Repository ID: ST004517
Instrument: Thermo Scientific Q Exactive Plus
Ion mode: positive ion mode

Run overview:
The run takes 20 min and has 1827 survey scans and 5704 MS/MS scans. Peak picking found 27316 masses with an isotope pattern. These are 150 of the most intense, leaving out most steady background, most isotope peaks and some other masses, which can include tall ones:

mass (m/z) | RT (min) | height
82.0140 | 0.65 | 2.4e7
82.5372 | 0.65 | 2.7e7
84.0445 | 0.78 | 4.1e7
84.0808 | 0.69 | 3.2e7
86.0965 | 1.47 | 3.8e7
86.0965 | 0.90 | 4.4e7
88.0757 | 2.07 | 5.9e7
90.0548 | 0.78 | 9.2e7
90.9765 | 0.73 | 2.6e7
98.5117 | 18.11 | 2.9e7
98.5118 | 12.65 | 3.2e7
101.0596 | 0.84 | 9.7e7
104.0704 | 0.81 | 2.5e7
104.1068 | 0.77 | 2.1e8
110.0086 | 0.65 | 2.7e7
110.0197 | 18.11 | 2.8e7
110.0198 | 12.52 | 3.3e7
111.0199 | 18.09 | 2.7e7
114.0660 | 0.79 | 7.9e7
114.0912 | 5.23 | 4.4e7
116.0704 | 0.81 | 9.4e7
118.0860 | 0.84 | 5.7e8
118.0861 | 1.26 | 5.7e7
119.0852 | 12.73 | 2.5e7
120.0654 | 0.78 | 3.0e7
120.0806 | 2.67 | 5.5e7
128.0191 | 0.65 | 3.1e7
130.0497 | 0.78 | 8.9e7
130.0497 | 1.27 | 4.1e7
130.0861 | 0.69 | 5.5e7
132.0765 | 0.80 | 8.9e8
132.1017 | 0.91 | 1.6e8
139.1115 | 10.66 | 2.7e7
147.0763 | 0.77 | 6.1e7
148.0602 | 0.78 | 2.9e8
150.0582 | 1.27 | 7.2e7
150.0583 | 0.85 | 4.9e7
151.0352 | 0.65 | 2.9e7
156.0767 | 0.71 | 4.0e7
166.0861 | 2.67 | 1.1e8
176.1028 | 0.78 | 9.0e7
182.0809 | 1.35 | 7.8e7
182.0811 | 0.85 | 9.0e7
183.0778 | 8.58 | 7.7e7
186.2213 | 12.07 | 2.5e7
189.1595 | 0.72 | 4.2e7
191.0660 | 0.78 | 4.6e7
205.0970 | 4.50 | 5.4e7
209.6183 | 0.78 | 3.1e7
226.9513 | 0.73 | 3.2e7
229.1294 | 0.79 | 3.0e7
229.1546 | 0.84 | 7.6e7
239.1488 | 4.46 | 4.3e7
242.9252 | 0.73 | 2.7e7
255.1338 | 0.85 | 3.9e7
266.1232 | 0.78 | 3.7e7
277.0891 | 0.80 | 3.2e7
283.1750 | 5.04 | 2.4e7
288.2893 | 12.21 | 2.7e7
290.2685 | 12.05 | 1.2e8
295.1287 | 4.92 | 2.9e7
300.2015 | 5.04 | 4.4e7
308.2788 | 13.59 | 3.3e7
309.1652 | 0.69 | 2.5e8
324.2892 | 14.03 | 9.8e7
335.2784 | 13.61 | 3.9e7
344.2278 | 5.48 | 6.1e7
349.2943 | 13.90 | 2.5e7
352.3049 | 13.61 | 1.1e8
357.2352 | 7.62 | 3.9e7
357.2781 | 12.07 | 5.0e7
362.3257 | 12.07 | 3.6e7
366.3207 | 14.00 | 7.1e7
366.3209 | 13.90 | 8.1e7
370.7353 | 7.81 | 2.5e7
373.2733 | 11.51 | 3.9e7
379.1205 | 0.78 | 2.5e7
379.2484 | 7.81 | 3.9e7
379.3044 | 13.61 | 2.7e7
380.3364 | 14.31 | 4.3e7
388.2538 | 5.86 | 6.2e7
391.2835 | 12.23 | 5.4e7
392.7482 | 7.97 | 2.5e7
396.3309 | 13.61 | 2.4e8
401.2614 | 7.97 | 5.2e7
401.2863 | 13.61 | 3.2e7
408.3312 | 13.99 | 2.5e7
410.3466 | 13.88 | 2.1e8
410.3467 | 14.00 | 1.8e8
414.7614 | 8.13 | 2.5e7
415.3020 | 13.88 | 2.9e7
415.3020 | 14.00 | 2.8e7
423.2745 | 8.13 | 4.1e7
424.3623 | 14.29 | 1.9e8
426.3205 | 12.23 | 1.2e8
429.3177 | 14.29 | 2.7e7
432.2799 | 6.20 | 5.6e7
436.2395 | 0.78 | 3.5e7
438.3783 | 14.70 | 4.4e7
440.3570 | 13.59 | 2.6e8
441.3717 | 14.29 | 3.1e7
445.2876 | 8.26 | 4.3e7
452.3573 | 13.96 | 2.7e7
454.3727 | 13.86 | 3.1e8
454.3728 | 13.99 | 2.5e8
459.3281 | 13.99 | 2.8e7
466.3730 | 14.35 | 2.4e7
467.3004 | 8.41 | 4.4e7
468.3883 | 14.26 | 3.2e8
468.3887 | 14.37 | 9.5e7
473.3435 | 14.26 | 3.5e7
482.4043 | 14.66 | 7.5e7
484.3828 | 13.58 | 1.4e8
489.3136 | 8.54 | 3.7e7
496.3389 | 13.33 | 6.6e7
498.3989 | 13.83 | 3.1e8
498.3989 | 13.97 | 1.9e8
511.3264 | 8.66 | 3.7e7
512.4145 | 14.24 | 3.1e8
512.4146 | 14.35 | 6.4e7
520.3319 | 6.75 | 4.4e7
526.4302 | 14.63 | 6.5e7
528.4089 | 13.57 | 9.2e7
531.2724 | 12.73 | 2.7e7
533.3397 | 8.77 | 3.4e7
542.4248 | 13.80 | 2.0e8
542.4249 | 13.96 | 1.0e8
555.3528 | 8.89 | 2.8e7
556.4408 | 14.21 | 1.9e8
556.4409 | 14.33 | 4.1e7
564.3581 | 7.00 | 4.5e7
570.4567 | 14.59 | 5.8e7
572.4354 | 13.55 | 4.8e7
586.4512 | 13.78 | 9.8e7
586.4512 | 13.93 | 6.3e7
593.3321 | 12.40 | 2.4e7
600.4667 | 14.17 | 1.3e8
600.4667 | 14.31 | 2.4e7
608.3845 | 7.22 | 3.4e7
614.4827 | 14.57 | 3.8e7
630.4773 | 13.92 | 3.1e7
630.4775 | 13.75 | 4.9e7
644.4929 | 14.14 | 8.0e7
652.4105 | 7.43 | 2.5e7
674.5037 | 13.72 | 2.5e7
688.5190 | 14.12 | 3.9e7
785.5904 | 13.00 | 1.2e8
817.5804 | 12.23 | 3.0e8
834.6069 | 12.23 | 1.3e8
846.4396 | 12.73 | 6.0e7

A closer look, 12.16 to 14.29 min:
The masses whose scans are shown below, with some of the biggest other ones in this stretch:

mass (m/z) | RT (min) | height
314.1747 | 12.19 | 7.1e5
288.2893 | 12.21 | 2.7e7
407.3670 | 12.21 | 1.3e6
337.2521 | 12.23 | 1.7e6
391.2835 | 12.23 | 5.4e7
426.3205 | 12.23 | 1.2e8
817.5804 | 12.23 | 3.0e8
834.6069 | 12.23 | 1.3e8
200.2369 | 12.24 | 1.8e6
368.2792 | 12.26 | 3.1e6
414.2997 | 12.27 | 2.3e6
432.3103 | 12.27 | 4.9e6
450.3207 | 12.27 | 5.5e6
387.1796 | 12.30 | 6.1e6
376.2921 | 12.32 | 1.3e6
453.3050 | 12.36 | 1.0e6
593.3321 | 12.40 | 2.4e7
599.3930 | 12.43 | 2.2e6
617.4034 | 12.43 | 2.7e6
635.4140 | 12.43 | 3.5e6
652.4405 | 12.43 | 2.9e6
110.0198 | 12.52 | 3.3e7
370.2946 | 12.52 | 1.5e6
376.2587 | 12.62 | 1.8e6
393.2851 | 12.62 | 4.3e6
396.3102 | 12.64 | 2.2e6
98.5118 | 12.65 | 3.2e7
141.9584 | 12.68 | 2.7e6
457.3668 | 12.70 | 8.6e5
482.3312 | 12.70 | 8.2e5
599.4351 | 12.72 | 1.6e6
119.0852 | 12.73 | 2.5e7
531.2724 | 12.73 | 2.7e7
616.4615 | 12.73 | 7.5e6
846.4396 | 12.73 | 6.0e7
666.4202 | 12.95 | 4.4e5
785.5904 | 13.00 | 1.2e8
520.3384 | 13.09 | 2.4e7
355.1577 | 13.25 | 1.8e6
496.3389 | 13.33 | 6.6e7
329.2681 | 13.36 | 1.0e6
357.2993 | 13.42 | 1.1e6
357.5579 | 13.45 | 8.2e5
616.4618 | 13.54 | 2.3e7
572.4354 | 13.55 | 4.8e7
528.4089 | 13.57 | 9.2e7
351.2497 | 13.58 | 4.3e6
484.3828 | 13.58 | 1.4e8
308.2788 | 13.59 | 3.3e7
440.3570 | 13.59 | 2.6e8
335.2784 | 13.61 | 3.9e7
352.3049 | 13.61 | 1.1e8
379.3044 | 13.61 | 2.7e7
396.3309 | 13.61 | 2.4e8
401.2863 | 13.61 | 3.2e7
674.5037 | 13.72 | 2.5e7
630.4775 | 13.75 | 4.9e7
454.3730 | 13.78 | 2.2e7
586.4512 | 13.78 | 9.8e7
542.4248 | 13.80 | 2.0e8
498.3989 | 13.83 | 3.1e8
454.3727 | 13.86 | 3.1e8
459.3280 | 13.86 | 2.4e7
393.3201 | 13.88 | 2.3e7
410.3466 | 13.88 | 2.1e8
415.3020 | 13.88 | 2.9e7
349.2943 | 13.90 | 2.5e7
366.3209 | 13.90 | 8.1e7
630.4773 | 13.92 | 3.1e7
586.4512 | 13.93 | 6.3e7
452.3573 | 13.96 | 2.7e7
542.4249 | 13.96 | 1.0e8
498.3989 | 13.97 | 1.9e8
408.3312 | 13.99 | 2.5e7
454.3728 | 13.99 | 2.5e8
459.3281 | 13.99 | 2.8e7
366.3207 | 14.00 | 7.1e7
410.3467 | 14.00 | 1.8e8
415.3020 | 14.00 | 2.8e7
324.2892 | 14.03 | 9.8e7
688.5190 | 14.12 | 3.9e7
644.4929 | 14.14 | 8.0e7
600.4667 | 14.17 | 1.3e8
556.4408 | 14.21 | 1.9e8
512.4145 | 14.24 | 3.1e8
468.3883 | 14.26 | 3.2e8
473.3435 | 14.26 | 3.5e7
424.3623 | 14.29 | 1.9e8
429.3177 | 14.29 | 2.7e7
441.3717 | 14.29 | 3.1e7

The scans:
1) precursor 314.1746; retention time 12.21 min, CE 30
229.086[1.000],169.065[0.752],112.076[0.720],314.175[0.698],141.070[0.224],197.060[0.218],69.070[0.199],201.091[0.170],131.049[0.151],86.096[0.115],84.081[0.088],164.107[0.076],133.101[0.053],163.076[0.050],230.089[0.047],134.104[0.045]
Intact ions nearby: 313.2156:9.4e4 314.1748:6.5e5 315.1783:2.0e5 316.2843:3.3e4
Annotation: Composition C19H24NO3+; not identified further. Confidence 1.00. Likely class: Phenols.
Assigned peaks: 69.070 C5H9+ | 84.081 C5H10N+ | 86.096 C5H12N+ | 112.076 C6H10NO+ | 131.049 C9H7O+ | 141.070 C11H9+ | 163.076 C10H11O2+ | 164.107 C10H14NO+ | 169.065 C12H9O+ | 197.060 C13H9O2+ | 201.091 C13H13O2+ | 229.086 C14H13O3+ | 314.175 C19H24NO3+ (precursor)

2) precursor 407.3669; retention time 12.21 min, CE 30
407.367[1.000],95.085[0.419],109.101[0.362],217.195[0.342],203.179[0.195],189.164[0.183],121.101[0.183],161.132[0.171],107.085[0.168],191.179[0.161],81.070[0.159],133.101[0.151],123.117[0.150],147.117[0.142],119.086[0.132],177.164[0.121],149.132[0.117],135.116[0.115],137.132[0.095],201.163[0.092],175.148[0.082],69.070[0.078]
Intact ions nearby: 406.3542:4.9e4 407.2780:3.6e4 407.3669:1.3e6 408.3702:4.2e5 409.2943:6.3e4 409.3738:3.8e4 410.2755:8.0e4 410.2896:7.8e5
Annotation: Composition C30H47+; not identified further. Confidence 0.96.
Assigned peaks: 69.070 C5H9+ | 81.070 C6H9+ | 95.085 C7H11+ | 107.085 C8H11+ | 109.101 C8H13+ | 119.086 C9H11+ | 121.101 C9H13+ | 123.117 C9H15+ | 135.116 C10H15+ | 137.132 C10H17+ | 147.117 C11H15+ | 149.132 C11H17+ | 161.132 C12H17+ | 175.148 C13H19+ | 177.164 C13H21+ | 189.164 C14H21+ | 191.179 C14H23+ | 201.163 C15H21+ | 203.179 C15H23+ | 217.195 C16H25+ | 407.367 C30H47+ (precursor)

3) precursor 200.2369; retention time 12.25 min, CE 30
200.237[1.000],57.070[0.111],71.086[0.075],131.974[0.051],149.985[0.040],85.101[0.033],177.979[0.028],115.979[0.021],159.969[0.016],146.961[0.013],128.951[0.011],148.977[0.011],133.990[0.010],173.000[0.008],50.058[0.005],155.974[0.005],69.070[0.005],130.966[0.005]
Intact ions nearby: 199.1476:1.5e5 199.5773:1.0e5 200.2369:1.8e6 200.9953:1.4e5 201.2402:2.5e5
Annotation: Composition C13H30N+; not identified further. Confidence 1.00.
Assigned peaks: 57.070 C4H9+ | 69.070 C5H9+ | 71.086 C5H11+ | 85.101 C6H13+ | 200.237 C13H30N+ (precursor)

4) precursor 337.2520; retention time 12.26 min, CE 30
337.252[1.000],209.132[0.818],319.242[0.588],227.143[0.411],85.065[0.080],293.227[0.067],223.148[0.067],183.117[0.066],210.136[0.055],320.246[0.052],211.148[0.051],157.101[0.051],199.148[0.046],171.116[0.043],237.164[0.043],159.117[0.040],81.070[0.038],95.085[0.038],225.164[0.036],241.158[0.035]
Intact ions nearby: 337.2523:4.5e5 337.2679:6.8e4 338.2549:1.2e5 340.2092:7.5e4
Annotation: Best ion formula, uncertain: C24H33O+. Confidence 0.84.
Assigned peaks: 81.070 C6H9+ | 85.065 C5H9O+ | 95.085 C7H11+ | 157.101 C12H13+ | 159.117 C12H15+ | 171.116 C13H15+ | 183.117 C14H15+ | 199.148 C15H19+ | 209.132 C16H17+ | 211.148 C16H19+ | 223.148 C17H19+ | 225.164 C17H21+ | 227.143 C16H19O+ | 237.164 C18H21+ | 241.158 C17H21O+ | 293.227 C22H29+ | 319.242 C24H31+ | 337.252 C24H33O+ (precursor)

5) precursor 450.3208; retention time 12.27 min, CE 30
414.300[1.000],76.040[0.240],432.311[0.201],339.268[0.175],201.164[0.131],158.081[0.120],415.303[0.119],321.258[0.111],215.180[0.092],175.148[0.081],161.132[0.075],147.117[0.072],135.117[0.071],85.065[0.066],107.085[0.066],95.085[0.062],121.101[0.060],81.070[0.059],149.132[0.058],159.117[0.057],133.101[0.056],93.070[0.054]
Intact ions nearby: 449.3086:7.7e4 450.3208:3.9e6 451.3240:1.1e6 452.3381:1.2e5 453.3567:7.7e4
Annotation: Neutral formula C26H43NO5 ([M+H]+); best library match Glycoursodeoxycholic acid, SMILES CC(CCC(=O)NCC(=O)O)C1CCC2C3C(O)CC4CC(O)CCC4(C)C3CCC12C. Alternative with the same formula: glycodeoxycholic acid (CC(CCC(=O)NCC(=O)O)C1CCC2C3CCC4CC(O)CCC4(C)C3CC(O)C12C).
Assigned peaks: 76.040 C2H6NO2+ | 81.070 C6H9+ | 85.065 C5H9O+ | 93.070 C7H9+ | 95.085 C7H11+ | 107.085 C8H11+ | 121.101 C9H13+ | 135.117 C10H15+ | 147.117 C11H15+ | 149.132 C11H17+ | 158.081 C7H12NO3+ | 159.117 C12H15+ | 161.132 C12H17+ | 175.148 C13H19+ | 201.164 C15H21+ | 215.180 C16H23+ | 321.258 C24H33+ | 339.268 C24H35O+ | 414.300 C26H40NO3+ | 432.311 C26H42NO4+

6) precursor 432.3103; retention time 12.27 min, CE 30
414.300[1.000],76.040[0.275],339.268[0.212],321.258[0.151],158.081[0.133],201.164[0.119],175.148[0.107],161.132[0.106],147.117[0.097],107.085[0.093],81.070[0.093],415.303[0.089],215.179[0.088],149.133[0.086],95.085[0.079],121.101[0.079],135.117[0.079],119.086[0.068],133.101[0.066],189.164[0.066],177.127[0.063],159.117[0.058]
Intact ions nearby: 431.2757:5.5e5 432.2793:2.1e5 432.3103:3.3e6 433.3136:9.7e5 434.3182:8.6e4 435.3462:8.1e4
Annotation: Appears at about the same time as scan 5, and together they fit one molecule, C26H43NO5, as [M+H]+ there and [M+H-H2O]+ here. So this ion is probably C26H42NO4+.
Assigned peaks: 76.040 C2H6NO2+ | 81.070 C6H9+ | 95.085 C7H11+ | 107.085 C8H11+ | 119.086 C9H11+ | 121.101 C9H13+ | 135.117 C10H15+ | 147.117 C11H15+ | 149.133 C11H17+ | 158.081 C7H12NO3+ | 159.117 C12H15+ | 161.132 C12H17+ | 175.148 C13H19+ | 177.127 C12H17O+ | 189.164 C14H21+ | 201.164 C15H21+ | 215.179 C16H23+ | 321.258 C24H33+ | 339.268 C24H35O+ | 414.300 C26H40NO3+

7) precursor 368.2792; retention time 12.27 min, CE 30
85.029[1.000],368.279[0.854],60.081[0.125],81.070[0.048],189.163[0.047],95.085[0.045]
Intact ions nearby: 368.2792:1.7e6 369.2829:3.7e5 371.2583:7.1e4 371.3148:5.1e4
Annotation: CAR 14:2, C21H37NO4, [M+H]+; acylcarnitine by its class-specific fragments.
Assigned peaks: 60.081 C3H10N+ | 81.070 C6H9+ | 85.029 C4H5O2+ | 95.085 C7H11+ | 189.163 C14H21+ | 368.279 C21H38NO4+ (precursor)

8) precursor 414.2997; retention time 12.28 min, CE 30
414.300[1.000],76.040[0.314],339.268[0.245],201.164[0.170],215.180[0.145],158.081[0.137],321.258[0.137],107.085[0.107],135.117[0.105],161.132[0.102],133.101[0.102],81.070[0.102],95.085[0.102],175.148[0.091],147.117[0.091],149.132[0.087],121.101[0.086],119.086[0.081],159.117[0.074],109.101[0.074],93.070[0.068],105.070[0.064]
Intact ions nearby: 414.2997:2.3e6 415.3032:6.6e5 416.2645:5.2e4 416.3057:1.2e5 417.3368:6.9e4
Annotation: Comes out with scan 5, and together they fit one molecule, C26H43NO5, as [M+H]+ there and [M+H-2H2O]+ here. That would make the ion C26H40NO3+.
Assigned peaks: 76.040 C2H6NO2+ | 81.070 C6H9+ | 93.070 C7H9+ | 95.085 C7H11+ | 105.070 C8H9+ | 107.085 C8H11+ | 109.101 C8H13+ | 119.086 C9H11+ | 121.101 C9H13+ | 135.117 C10H15+ | 147.117 C11H15+ | 149.132 C11H17+ | 158.081 C7H12NO3+ | 159.117 C12H15+ | 161.132 C12H17+ | 175.148 C13H19+ | 201.164 C15H21+ | 215.180 C16H23+ | 321.258 C24H33+ | 339.268 C24H35O+ | 414.300 C26H40NO3+ (precursor)

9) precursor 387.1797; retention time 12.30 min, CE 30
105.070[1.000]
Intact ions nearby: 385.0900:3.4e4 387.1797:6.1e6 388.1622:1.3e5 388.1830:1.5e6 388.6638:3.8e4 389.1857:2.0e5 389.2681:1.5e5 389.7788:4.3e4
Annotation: Composition C22H27O6+; not identified further. Confidence 0.99.
Assigned peaks: 105.070 C8H9+

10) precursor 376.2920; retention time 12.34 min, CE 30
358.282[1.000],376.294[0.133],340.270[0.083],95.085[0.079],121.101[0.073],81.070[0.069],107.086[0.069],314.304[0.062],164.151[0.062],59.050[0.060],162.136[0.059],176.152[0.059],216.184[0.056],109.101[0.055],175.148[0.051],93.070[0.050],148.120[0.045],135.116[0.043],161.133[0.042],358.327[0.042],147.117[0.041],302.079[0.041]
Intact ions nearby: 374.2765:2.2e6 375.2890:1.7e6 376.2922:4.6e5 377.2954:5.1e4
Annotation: Losses from the precursor: H2O to 358.282. Fragments with one fitting formula: 121.101 C9H13+, 109.101 C8H13+, 107.086 C8H11+, 95.085 C7H11+, 81.070 C6H9+, 59.050 C3H7O+.

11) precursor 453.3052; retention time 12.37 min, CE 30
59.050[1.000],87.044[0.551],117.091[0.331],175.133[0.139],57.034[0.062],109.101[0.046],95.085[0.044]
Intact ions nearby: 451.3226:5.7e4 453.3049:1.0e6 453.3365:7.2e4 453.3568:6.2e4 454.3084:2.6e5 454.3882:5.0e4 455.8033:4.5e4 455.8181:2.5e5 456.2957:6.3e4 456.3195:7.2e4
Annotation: Best ion formula, uncertain: C22H45O9+. Confidence 0.54.
Assigned peaks: 57.034 C3H5O+ | 59.050 C3H7O+ | 87.044 C4H7O2+ | 95.085 C7H11+ | 109.101 C8H13+ | 117.091 C6H13O2+ | 175.133 C9H19O3+
Possible structures for C22H44O9 [M+H]+ (probability): CC(O)COC(C)COC(C)COC(C)COC(C)COC(C)COC(C)COC=O (in silico) 0.13 | something else 0.87

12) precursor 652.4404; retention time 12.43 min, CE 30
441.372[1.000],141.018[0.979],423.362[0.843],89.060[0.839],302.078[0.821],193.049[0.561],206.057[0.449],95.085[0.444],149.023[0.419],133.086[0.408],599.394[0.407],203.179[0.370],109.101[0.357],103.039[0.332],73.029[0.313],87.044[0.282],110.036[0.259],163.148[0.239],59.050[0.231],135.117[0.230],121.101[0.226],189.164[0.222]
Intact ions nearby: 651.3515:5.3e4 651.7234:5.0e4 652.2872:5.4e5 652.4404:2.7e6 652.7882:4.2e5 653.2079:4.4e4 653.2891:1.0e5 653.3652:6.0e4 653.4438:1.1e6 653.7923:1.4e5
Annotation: Best ion formula, uncertain: C36H62NO9+. This ion alone may not settle the call. Confidence 0.79.
Assigned peaks: 59.050 C3H7O+ | 73.029 C3H5O2+ | 87.044 C4H7O2+ | 95.085 C7H11+ | 103.039 C4H7O3+ | 109.101 C8H13+ | 110.036 C6H6O2+• | 121.101 C9H13+ | 135.117 C10H15+ | 141.018 C6H5O4+ | 149.023 C8H5O3+ | 163.148 C12H19+ | 189.164 C14H21+ | 193.049 C10H9O4+ | 203.179 C15H23+ | 206.057 C11H10O4+• | 302.078 C16H14O6+• | 423.362 C30H47O+ | 441.372 C30H49O2+ | 599.394 C36H55O7+

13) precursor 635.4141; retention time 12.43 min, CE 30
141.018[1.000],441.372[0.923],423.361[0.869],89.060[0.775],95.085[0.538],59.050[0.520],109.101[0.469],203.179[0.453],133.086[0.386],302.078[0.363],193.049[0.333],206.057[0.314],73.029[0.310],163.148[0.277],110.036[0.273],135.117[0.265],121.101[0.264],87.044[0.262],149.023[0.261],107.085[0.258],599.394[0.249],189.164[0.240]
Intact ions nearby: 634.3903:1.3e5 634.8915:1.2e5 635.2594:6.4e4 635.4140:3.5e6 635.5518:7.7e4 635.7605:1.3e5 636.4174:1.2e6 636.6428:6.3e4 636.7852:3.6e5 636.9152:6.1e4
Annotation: Appears at about the same time as scan 12, and the two masses fit one molecule, C36H58O9, as [M+NH4]+ there and [M+H]+ here. So this ion is probably C36H59O9+.
Assigned peaks: 59.050 C3H7O+ | 73.029 C3H5O2+ | 87.044 C4H7O2+ | 95.085 C7H11+ | 107.085 C8H11+ | 109.101 C8H13+ | 110.036 C6H6O2+• | 121.101 C9H13+ | 135.117 C10H15+ | 141.018 C6H5O4+ | 149.023 C8H5O3+ | 163.148 C12H19+ | 189.164 C14H21+ | 193.049 C10H9O4+ | 203.179 C15H23+ | 206.057 C11H10O4+• | 302.078 C16H14O6+• | 423.361 C30H47O+ | 441.372 C30H49O2+ | 599.394 C36H55O7+

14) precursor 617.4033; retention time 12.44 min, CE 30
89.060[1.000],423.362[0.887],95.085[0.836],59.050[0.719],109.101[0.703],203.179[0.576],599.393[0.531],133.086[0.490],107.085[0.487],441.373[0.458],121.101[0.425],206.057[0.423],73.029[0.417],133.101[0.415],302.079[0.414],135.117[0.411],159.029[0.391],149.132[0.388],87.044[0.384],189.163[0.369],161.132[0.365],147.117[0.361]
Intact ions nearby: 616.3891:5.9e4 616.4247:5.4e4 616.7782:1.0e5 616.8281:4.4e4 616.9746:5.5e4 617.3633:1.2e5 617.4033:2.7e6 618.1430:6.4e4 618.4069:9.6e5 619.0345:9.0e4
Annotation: Comes out with scan 12, and together they fit one molecule, C36H58O9, as [M+NH4]+ there and [M+H-H2O]+ here. So this ion is probably C36H57O8+.
Assigned peaks: 95.085 C7H11+ | 107.085 C8H11+ | 109.101 C8H13+ | 121.101 C9H13+ | 135.117 C10H15+ | 147.117 C11H15+ | 149.132 C11H17+ | 159.029 C6H7O5+ | 161.132 C12H17+ | 189.163 C14H21+ | 203.179 C15H23+ | 423.362 C30H47O+ | 441.373 C30H49O2+ | 599.393 C36H55O7+

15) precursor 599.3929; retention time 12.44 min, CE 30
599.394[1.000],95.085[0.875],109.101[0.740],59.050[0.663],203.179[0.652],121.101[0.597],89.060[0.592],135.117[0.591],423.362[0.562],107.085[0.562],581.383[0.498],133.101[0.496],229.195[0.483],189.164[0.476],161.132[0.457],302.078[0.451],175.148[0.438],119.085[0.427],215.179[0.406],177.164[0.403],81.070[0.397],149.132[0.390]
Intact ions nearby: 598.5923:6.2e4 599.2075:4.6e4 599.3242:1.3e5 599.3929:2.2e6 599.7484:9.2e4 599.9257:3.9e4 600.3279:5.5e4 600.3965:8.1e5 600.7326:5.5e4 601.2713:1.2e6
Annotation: Appears at about the same time as scan 12, and the two masses fit one molecule, C36H58O9, as [M+NH4]+ there and [M+H-2H2O]+ here. So this ion is probably C36H55O7+.
Assigned peaks: 59.050 C3H7O+ | 81.070 C6H9+ | 95.085 C7H11+ | 107.085 C8H11+ | 109.101 C8H13+ | 119.085 C9H11+ | 121.101 C9H13+ | 135.117 C10H15+ | 149.132 C11H17+ | 161.132 C12H17+ | 175.148 C13H19+ | 177.164 C13H21+ | 189.164 C14H21+ | 203.179 C15H23+ | 215.179 C16H23+ | 229.195 C17H25+ | 302.078 C16H14O6+• | 423.362 C30H47O+ | 581.383 C36H53O6+ | 599.394 C36H55O7+ (precursor)

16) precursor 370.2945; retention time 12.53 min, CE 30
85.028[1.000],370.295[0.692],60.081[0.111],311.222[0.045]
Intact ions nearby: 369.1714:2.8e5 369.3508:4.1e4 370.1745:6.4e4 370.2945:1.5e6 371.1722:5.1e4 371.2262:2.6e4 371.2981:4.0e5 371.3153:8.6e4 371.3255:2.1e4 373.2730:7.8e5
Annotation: [M+H]+ of CAR 14:1, C21H39NO4 (rule-based lipid annotation). The chain is known only by its carbons and double bonds.
Assigned peaks: 60.081 C3H10N+ | 85.028 C4H5O2+ | 311.222 C18H31O4+ | 370.295 C21H40NO4+ (precursor)

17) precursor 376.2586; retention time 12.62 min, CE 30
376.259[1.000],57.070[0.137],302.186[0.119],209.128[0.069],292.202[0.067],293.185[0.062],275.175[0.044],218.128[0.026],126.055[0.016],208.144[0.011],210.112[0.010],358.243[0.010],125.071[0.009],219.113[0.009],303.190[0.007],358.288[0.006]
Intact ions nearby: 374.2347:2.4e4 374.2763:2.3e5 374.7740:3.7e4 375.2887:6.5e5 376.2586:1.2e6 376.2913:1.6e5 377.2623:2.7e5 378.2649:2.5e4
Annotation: Composition C21H34N3O3+; not identified further. Confidence 0.97.
Assigned peaks: 57.070 C4H9+ | 125.071 C6H9N2O+ | 126.055 C6H8NO2+ | 208.144 C11H18N3O+ | 209.128 C11H17N2O2+ | 210.112 C11H16NO3+ | 218.128 C12H16N3O+ | 219.113 C12H15N2O2+ | 275.175 C16H23N2O2+ | 292.202 C16H26N3O2+ | 293.185 C16H25N2O3+ | 302.186 C17H24N3O2+ | 376.259 C21H34N3O3+ (precursor)

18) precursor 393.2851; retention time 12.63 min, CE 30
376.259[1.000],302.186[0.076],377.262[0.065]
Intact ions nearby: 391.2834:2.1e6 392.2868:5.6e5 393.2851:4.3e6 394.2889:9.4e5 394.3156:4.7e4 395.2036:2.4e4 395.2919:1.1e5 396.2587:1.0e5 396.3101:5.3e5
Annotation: Tentatively CC(C)(C)C(=O)Nc1cc(NC(=O)C(C)(C)C)cc(NC(=O)C(C)(C)C)c1 (C21H33N3O3, [M+NH4]+). Confidence 0.66.
Assigned peaks: 376.259 C21H34N3O3+
Possible structures for C21H33N3O3 [M+NH4]+ (probability): CC(C)(C)C(=O)Nc1cc(NC(=O)C(C)(C)C)cc(NC(=O)C(C)(C)C)c1 0.66 | N-[3,5-bis(2-methylbutanoylamino)phenyl]-2-methylbutanamide, CCC(C)C(=O)Nc1cc(NC(=O)C(C)CC)cc(NC(=O)C(C)CC)c1 0.05 | something else 0.29

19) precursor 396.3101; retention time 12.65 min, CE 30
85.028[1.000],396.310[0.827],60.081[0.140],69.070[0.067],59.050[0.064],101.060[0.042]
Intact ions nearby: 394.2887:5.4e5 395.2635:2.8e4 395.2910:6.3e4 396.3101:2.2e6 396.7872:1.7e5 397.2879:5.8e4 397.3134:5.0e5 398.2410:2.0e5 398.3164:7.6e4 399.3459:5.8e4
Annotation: Composition C23H42NO4+; not identified further. Confidence 1.00.
Assigned peaks: 59.050 C3H7O+ | 60.081 C3H10N+ | 69.070 C5H9+ | 85.028 C4H5O2+ | 101.060 C5H9O2+ | 396.310 C23H42NO4+ (precursor)

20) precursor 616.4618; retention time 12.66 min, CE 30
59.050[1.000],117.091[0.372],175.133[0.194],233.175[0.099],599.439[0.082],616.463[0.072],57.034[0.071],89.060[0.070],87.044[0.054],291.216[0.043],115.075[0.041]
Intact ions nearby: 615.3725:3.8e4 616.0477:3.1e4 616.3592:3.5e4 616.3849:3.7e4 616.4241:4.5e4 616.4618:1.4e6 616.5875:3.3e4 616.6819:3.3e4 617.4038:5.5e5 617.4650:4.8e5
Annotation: Likely PPG (10), CC(O)COC(C)COC(C)COC(C)COC(C)COC(C)COC(C)COC(C)COC(C)COC(C)CO (C30H62O11, [M+NH4]+). Confidence 0.79.
Assigned peaks: 57.034 C3H5O+ | 59.050 C3H7O+ | 87.044 C4H7O2+ | 89.060 C4H9O2+ from *COC(C)CO | 115.075 C6H11O2+ | 117.091 C6H13O2+ | 175.133 C9H19O3+ | 233.175 C12H25O4+ | 291.216 C15H31O5+ | 616.463 C30H66NO11+ (precursor)
Possible structures for C30H62O11 [M+NH4]+ (probability): PPG (10), CC(O)COC(C)COC(C)COC(C)COC(C)COC(C)COC(C)COC(C)COC(C)COC(C)CO 0.79 | CC(O)COC(C)COC(C)COC(C)COC(C)COCC(C)OCC(C)OCC(C)OCC(C)OCC(C)O 0.06 | something else 0.15

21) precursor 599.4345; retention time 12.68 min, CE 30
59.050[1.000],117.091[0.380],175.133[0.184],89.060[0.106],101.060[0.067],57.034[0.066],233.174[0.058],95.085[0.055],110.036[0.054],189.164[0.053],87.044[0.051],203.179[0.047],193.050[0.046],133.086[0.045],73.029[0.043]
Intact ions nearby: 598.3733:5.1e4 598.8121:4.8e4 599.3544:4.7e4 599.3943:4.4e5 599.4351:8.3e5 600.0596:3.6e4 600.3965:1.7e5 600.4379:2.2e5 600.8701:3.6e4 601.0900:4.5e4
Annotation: Appears at about the same time as scan 20, and together they fit one molecule, C30H62O11, as [M+NH4]+ there and [M+H]+ here. Formula C30H62O11, ion [M+H]+. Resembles PPG (10) (CC(O)COC(C)COC(C)COC(C)COC(C)COC(C)COC(C)COC(C)COC(C)COC(C)CO) but not peak for peak; possibly an isomer.
Assigned peaks: 57.034 C3H5O+ | 59.050 C3H7O+ | 117.091 C6H13O2+ | 175.133 C9H19O3+ | 233.174 C12H25O4+

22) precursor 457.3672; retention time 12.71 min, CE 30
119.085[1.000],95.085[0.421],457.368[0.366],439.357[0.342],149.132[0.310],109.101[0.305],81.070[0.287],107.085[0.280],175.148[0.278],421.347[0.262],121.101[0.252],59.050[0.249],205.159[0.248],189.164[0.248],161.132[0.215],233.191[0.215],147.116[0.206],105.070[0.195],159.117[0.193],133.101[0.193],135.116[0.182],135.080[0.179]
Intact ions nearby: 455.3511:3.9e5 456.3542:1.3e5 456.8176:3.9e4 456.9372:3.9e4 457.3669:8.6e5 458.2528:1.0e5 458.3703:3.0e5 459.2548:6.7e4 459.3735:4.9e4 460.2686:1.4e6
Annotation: Likely formula C30H48O3 ([M+H]+, ion C30H49O3+). Confidence 0.73.
Assigned peaks: 59.050 C3H7O+ | 81.070 C6H9+ | 95.085 C7H11+ | 105.070 C8H9+ | 107.085 C8H11+ | 109.101 C8H13+ | 119.085 C9H11+ | 121.101 C9H13+ | 135.080 C9H11O+ | 135.116 C10H15+ | 147.116 C11H15+ | 149.132 C11H17+ | 159.117 C12H15+ | 161.132 C12H17+ | 175.148 C13H19+ | 189.164 C14H21+ | 205.159 C14H21O+ | 421.347 C30H45O+ | 439.357 C30H47O2+ | 457.368 C30H49O3+ (precursor)

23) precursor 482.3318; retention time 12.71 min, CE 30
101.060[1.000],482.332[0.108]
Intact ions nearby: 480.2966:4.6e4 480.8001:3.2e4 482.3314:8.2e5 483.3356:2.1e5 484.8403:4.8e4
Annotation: C23H48NO9+ fits the precursor's mass; [M+NH4]+ of C23H44O9. Structure not assigned.
Assigned peaks: 101.060 C5H9O2+ | 482.332 C23H48NO9+ (precursor)

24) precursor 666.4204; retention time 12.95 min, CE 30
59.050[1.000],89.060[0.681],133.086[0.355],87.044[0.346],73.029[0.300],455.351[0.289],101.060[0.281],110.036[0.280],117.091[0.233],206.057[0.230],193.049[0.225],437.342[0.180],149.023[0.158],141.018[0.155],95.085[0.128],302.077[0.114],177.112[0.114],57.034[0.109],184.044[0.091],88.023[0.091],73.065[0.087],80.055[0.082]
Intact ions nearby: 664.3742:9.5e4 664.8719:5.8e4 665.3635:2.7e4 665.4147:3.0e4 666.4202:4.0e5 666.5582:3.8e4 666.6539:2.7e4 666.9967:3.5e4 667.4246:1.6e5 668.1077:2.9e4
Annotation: Formula candidates: C36H60NO10+ 0.82. If right, neutral C36H56O10, [M+NH4]+. Under C36H60NO10+: fragments: 455.351 C30H47O3+, 437.342 C30H45O2+, 193.049 C10H9O4+, 149.023 C8H5O3+, 141.018 C6H5O4+, 117.091 C6H13O2+, 101.060 C5H9O2+, 95.085 C7H11+, 87.044 C4H7O2+, 73.065 C4H9O+, 73.029 C3H5O2+, 59.050 C3H7O+, 57.034 C3H5O+.

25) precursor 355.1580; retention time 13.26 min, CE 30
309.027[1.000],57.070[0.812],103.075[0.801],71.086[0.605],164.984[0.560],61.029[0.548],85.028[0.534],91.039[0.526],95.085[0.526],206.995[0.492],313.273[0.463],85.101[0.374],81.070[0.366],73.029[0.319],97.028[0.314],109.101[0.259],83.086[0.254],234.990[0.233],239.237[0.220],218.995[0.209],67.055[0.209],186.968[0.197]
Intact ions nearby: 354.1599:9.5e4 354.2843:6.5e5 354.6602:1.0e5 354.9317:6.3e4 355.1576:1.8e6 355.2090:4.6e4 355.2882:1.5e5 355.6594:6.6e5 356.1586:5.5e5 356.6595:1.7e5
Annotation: Fragments with one fitting formula: 109.101 C8H13+, 103.075 C5H11O2+, 97.028 C5H5O2+, 95.085 C7H11+, 91.039 C3H7O3+, 85.101 C6H13+, 85.028 C4H5O2+, 83.086 C6H11+, 81.070 C6H9+, 73.029 C3H5O2+, 71.086 C5H11+, 67.055 C5H7+, 61.029 C2H5O2+, 57.070 C4H9+.

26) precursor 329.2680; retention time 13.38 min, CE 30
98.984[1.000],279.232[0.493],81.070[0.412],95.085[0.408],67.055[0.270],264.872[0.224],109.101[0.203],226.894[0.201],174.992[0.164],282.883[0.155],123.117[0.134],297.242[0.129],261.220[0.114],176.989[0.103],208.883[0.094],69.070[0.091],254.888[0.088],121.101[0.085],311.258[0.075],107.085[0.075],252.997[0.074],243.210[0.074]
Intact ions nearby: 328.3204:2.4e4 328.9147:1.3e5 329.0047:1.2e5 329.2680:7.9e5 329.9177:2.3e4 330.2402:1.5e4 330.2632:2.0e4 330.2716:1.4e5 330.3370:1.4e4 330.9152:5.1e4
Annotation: Composition C19H37O4+; not identified further. Confidence 0.93.
Assigned peaks: 67.055 C5H7+ | 69.070 C5H9+ | 81.070 C6H9+ | 95.085 C7H11+ | 107.085 C8H11+ | 109.101 C8H13+ | 121.101 C9H13+ | 123.117 C9H15+ | 243.210 C18H27+ | 261.220 C18H29O+ | 279.232 C18H31O2+ | 297.242 C18H33O3+ | 311.258 C19H35O3+

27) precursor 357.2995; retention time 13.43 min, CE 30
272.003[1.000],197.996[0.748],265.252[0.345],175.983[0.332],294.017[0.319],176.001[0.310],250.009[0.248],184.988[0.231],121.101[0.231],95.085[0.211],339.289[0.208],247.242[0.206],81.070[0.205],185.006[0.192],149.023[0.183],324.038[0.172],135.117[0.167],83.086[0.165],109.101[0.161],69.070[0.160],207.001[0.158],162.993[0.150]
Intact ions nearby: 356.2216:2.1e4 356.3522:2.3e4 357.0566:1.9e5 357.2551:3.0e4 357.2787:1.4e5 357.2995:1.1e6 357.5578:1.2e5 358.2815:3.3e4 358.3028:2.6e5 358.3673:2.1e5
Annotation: Composition C21H41O4+; not identified further. Some main peaks are unassigned, so the spectrum may be mixed.

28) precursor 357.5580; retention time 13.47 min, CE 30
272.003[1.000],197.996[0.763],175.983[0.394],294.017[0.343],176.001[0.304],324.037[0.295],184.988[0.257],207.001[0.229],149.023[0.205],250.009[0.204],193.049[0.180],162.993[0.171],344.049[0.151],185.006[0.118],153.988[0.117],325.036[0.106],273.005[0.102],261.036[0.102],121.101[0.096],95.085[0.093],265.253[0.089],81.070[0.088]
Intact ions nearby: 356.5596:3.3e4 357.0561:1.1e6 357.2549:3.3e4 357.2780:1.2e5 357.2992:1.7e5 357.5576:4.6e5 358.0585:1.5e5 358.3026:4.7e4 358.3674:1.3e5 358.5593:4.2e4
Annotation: Fragments with one fitting formula: 121.101 C9H13+, 95.085 C7H11+, 81.070 C6H9+. The spectrum may be mixed.

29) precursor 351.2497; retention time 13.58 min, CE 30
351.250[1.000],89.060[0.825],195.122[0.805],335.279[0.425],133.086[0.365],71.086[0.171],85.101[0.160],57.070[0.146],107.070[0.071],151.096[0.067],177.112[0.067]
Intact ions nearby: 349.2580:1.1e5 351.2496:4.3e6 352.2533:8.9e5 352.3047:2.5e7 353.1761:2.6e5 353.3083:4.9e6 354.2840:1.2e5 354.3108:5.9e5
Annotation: Likely formula C19H36O4 ([M+Na]+, ion C19H36NaO4+). Confidence 0.76.
Assigned peaks: 57.070 C4H9+ | 71.086 C5H11+ | 85.101 C6H13+ | 107.070 C4H11O3+ | 151.096 C6H15O4+ | 351.250 C19H36NaO4+ (precursor)

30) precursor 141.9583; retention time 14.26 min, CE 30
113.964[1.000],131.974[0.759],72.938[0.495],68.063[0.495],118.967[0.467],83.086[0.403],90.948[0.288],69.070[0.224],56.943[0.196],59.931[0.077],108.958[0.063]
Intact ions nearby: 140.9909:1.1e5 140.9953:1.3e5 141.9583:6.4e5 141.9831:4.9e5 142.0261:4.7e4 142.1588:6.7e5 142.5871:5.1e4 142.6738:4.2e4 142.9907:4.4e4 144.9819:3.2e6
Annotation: Likely inorganic or metal-containing ion. Confidence 0.80. The spectrum may be mixed.

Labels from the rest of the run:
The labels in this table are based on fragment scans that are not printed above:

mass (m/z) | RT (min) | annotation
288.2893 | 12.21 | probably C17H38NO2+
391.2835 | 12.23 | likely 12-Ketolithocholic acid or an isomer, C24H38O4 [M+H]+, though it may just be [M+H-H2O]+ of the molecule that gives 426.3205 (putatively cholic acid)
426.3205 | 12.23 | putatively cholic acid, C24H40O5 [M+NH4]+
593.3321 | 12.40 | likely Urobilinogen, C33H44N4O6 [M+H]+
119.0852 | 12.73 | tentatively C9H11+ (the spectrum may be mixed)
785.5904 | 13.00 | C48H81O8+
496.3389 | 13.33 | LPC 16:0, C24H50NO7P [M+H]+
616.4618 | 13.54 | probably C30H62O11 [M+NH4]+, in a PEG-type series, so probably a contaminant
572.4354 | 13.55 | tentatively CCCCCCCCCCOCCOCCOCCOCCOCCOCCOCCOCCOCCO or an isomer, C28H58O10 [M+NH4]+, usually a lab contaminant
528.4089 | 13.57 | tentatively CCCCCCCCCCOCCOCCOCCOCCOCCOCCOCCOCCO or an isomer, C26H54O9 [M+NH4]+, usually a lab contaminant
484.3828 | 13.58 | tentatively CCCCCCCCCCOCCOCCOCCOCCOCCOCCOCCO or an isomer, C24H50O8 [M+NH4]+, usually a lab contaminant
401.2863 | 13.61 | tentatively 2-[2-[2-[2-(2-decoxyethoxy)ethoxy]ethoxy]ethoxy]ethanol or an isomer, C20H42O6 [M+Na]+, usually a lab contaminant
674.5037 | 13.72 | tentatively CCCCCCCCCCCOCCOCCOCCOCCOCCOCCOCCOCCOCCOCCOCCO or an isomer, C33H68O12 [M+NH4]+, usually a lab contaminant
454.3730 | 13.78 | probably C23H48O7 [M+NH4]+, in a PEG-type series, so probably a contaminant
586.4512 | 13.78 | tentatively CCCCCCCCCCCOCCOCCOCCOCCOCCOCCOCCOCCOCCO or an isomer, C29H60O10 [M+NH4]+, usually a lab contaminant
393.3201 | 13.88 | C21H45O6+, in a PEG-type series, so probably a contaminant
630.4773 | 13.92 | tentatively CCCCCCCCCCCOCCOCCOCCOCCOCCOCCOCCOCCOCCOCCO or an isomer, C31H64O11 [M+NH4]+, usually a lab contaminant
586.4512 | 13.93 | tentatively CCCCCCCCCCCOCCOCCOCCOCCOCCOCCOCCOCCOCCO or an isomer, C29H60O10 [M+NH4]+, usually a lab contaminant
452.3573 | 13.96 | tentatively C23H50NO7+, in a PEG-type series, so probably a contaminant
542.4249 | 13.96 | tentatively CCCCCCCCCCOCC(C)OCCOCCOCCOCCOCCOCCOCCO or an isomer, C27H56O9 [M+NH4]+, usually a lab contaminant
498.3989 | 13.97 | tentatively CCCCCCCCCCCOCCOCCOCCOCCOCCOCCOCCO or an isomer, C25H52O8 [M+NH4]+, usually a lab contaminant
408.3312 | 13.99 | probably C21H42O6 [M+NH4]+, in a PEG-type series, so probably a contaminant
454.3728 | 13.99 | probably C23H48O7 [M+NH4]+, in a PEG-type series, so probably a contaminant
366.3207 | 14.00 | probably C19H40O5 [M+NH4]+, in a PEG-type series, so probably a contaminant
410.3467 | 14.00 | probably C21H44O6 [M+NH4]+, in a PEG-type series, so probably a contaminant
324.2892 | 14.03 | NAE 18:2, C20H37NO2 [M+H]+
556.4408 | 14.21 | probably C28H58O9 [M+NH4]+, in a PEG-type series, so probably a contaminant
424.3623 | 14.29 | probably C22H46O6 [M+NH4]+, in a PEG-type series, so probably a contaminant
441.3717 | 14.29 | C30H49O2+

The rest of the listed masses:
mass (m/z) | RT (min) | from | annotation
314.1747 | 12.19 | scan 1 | C19H24NO3+
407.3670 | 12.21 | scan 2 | C30H47+
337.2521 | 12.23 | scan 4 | tentatively C24H33O+
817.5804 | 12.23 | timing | probably [2M+H]+ of the molecule that gives 426.3205 (putatively cholic acid)
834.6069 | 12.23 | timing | probably [2M+NH4]+ of the molecule that gives 426.3205 (putatively cholic acid)
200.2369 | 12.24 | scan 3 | C13H30N+
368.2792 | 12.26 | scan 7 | CAR 14:2, C21H37NO4 [M+H]+
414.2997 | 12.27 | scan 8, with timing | probably [M+H-2H2O]+ of the molecule that gives 450.3207 (putatively Glycoursodeoxycholic acid or an isomer)
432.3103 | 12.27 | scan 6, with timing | probably [M+H-H2O]+ of the molecule that gives 450.3207 (putatively Glycoursodeoxycholic acid or an isomer)
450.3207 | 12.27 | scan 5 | putatively Glycoursodeoxycholic acid or an isomer, C26H43NO5 [M+H]+
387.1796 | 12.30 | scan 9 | C22H27O6+
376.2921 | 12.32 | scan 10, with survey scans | probably an isotope peak of 375.2889
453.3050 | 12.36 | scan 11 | tentatively C22H45O9+
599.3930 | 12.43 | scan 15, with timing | probably [M+H-2H2O]+ of the molecule that gives 635.4140 (tentatively C36H58O9)
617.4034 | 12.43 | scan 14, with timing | probably [M+H-H2O]+ of the molecule that gives 635.4140 (tentatively C36H58O9)
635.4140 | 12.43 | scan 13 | tentatively C36H59O9+, which with 652.4405, 617.4034 and 599.3930 fits [M+H]+ of C36H58O9
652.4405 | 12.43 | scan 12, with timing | probably [M+NH4]+ of the molecule that gives 635.4140 (tentatively C36H58O9)
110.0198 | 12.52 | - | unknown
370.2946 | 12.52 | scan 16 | CAR 14:1, C21H39NO4 [M+H]+
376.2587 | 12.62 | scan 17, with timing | probably [M+H]+ of the molecule that gives 393.2851 (C21H33N3O3), usually a lab contaminant
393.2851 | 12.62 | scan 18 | tentatively CC(C)(C)C(=O)Nc1cc(NC(=O)C(C)(C)C)cc(NC(=O)C(C)(C)C)c1, C21H33N3O3 [M+NH4]+, usually a lab contaminant
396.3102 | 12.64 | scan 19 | C23H42NO4+
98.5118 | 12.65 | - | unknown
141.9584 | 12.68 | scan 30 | probably an inorganic or metal-containing ion
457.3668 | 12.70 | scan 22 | probably C30H48O3 [M+H]+
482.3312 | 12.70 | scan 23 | probably C23H44O9 [M+NH4]+
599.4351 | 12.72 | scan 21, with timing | probably [M+H]+ of the molecule that gives 616.4615 (likely PPG (10)), usually a lab contaminant
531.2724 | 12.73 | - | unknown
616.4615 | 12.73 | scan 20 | likely PPG (10), C30H62O11 [M+NH4]+, usually a lab contaminant
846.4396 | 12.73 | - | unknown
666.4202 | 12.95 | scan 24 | unknown
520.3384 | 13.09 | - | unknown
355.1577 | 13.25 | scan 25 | unknown
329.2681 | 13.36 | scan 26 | C19H37O4+
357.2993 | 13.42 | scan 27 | probably C21H41O4+ (the spectrum may be mixed)
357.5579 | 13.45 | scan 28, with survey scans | probably an isotope peak of 357.0563
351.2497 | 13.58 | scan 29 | probably C19H36O4 [M+Na]+
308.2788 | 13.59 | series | probably an ethoxylated polymer, in a series 44.026 Da apart in neutral mass
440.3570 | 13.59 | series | probably an ethoxylated polymer, in a series 44.026 Da apart in neutral mass
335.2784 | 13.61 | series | probably an ethoxylated polymer, in a series 44.026 Da apart in neutral mass
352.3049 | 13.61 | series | probably an ethoxylated polymer, in a series 44.026 Da apart in neutral mass
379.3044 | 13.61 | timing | probably [M+H]+ of the molecule that gives 401.2863 (C20H42O6), usually a lab contaminant
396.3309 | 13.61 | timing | probably [M+NH4]+ of the molecule that gives 401.2863 (C20H42O6), usually a lab contaminant
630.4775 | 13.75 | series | probably an ethoxylated polymer, in a series 44.026 Da apart in neutral mass
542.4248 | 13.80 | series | probably an ethoxylated polymer, in a series 44.026 Da apart in neutral mass
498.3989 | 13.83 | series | probably an ethoxylated polymer, in a series 44.026 Da apart in neutral mass
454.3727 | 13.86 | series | probably an ethoxylated polymer, in a series 44.026 Da apart in neutral mass
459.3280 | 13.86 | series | probably an ethoxylated polymer, in a series 44.026 Da apart in neutral mass
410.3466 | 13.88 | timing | probably [M+NH4]+ of the molecule that gives 393.3201 (C21H44O6), in a PEG-type series, so probably a contaminant
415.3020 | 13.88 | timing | probably [M+Na]+ of the molecule that gives 393.3201 (C21H44O6), in a PEG-type series, so probably a contaminant
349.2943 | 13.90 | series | probably an ethoxylated polymer, in a series 44.026 Da apart in neutral mass
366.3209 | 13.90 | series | probably an ethoxylated polymer, in a series 44.026 Da apart in neutral mass
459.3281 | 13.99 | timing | probably [M+Na]+ of the molecule that gives 454.3728 (C23H48O7), in a PEG-type series, so probably a contaminant
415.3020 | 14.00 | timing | probably [M+Na]+ of the molecule that gives 410.3467 (C21H44O6), in a PEG-type series, so probably a contaminant
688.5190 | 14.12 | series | probably an ethoxylated polymer, in a series 44.026 Da apart in neutral mass
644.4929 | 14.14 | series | probably an ethoxylated polymer, in a series 44.026 Da apart in neutral mass
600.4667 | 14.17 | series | probably an ethoxylated polymer, in a series 44.026 Da apart in neutral mass
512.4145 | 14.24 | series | probably an ethoxylated polymer, in a series 44.026 Da apart in neutral mass
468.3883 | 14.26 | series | probably an ethoxylated polymer, in a series 44.026 Da apart in neutral mass
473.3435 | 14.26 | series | probably an ethoxylated polymer, in a series 44.026 Da apart in neutral mass
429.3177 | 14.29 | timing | probably [M+Na]+ of the molecule that gives 424.3623 (C22H46O6), in a PEG-type series, so probably a contaminant

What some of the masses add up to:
- At 12.23 min, 3 masses probably come from one molecule, putatively cholic acid (C24H40O5): 426.3205 [M+NH4]+, 817.5804 [2M+H]+ and 834.6069 [2M+NH4]+.
- At 12.27 min, 3 masses probably come from one molecule, putatively Glycoursodeoxycholic acid or an isomer (C26H43NO5): 450.3207 [M+H]+, 432.3103 [M+H-H2O]+ and 414.2997 [M+H-2H2O]+.
- At 12.43 min, 4 masses probably come from one molecule, C36H58O9: 635.4140 [M+H]+, 652.4405 [M+NH4]+, 617.4034 [M+H-H2O]+ and 599.3930 [M+H-2H2O]+.
- At 12.62 min, 2 masses probably come from one molecule, tentatively CC(C)(C)C(=O)Nc1cc(NC(=O)C(C)(C)C)cc(NC(=O)C(C)(C)C)c1 (C21H33N3O3), usually a lab contaminant: 393.2851 [M+NH4]+ and 376.2587 [M+H]+.
- At 12.73 min, 2 masses probably come from one molecule, likely PPG (10) (C30H62O11), usually a lab contaminant: 616.4615 [M+NH4]+ and 599.4351 [M+H]+.
- At 13.61 min, 3 masses probably come from one molecule, tentatively 2-[2-[2-[2-(2-decoxyethoxy)ethoxy]ethoxy]ethoxy]ethanol or an isomer (C20H42O6), usually a lab contaminant: 401.2863 [M+Na]+, 379.3044 [M+H]+ and 396.3309 [M+NH4]+.
- At 13.88 min, 3 masses probably come from one molecule, C21H44O6, in a PEG-type series, so probably a contaminant: 393.3201 [M+H]+, 415.3020 [M+Na]+ and 410.3466 [M+NH4]+.
- At 13.99 min, 2 masses probably come from one molecule, C23H48O7, in a PEG-type series, so probably a contaminant: 454.3728 [M+NH4]+ and 459.3281 [M+Na]+.
- At 14.00 min, 2 masses probably come from one molecule, C21H44O6, in a PEG-type series, so probably a contaminant: 410.3467 [M+NH4]+ and 415.3020 [M+Na]+.
- At 14.29 min, 2 masses probably come from one molecule, C22H46O6, in a PEG-type series, so probably a contaminant: 424.3623 [M+NH4]+ and 429.3177 [M+Na]+.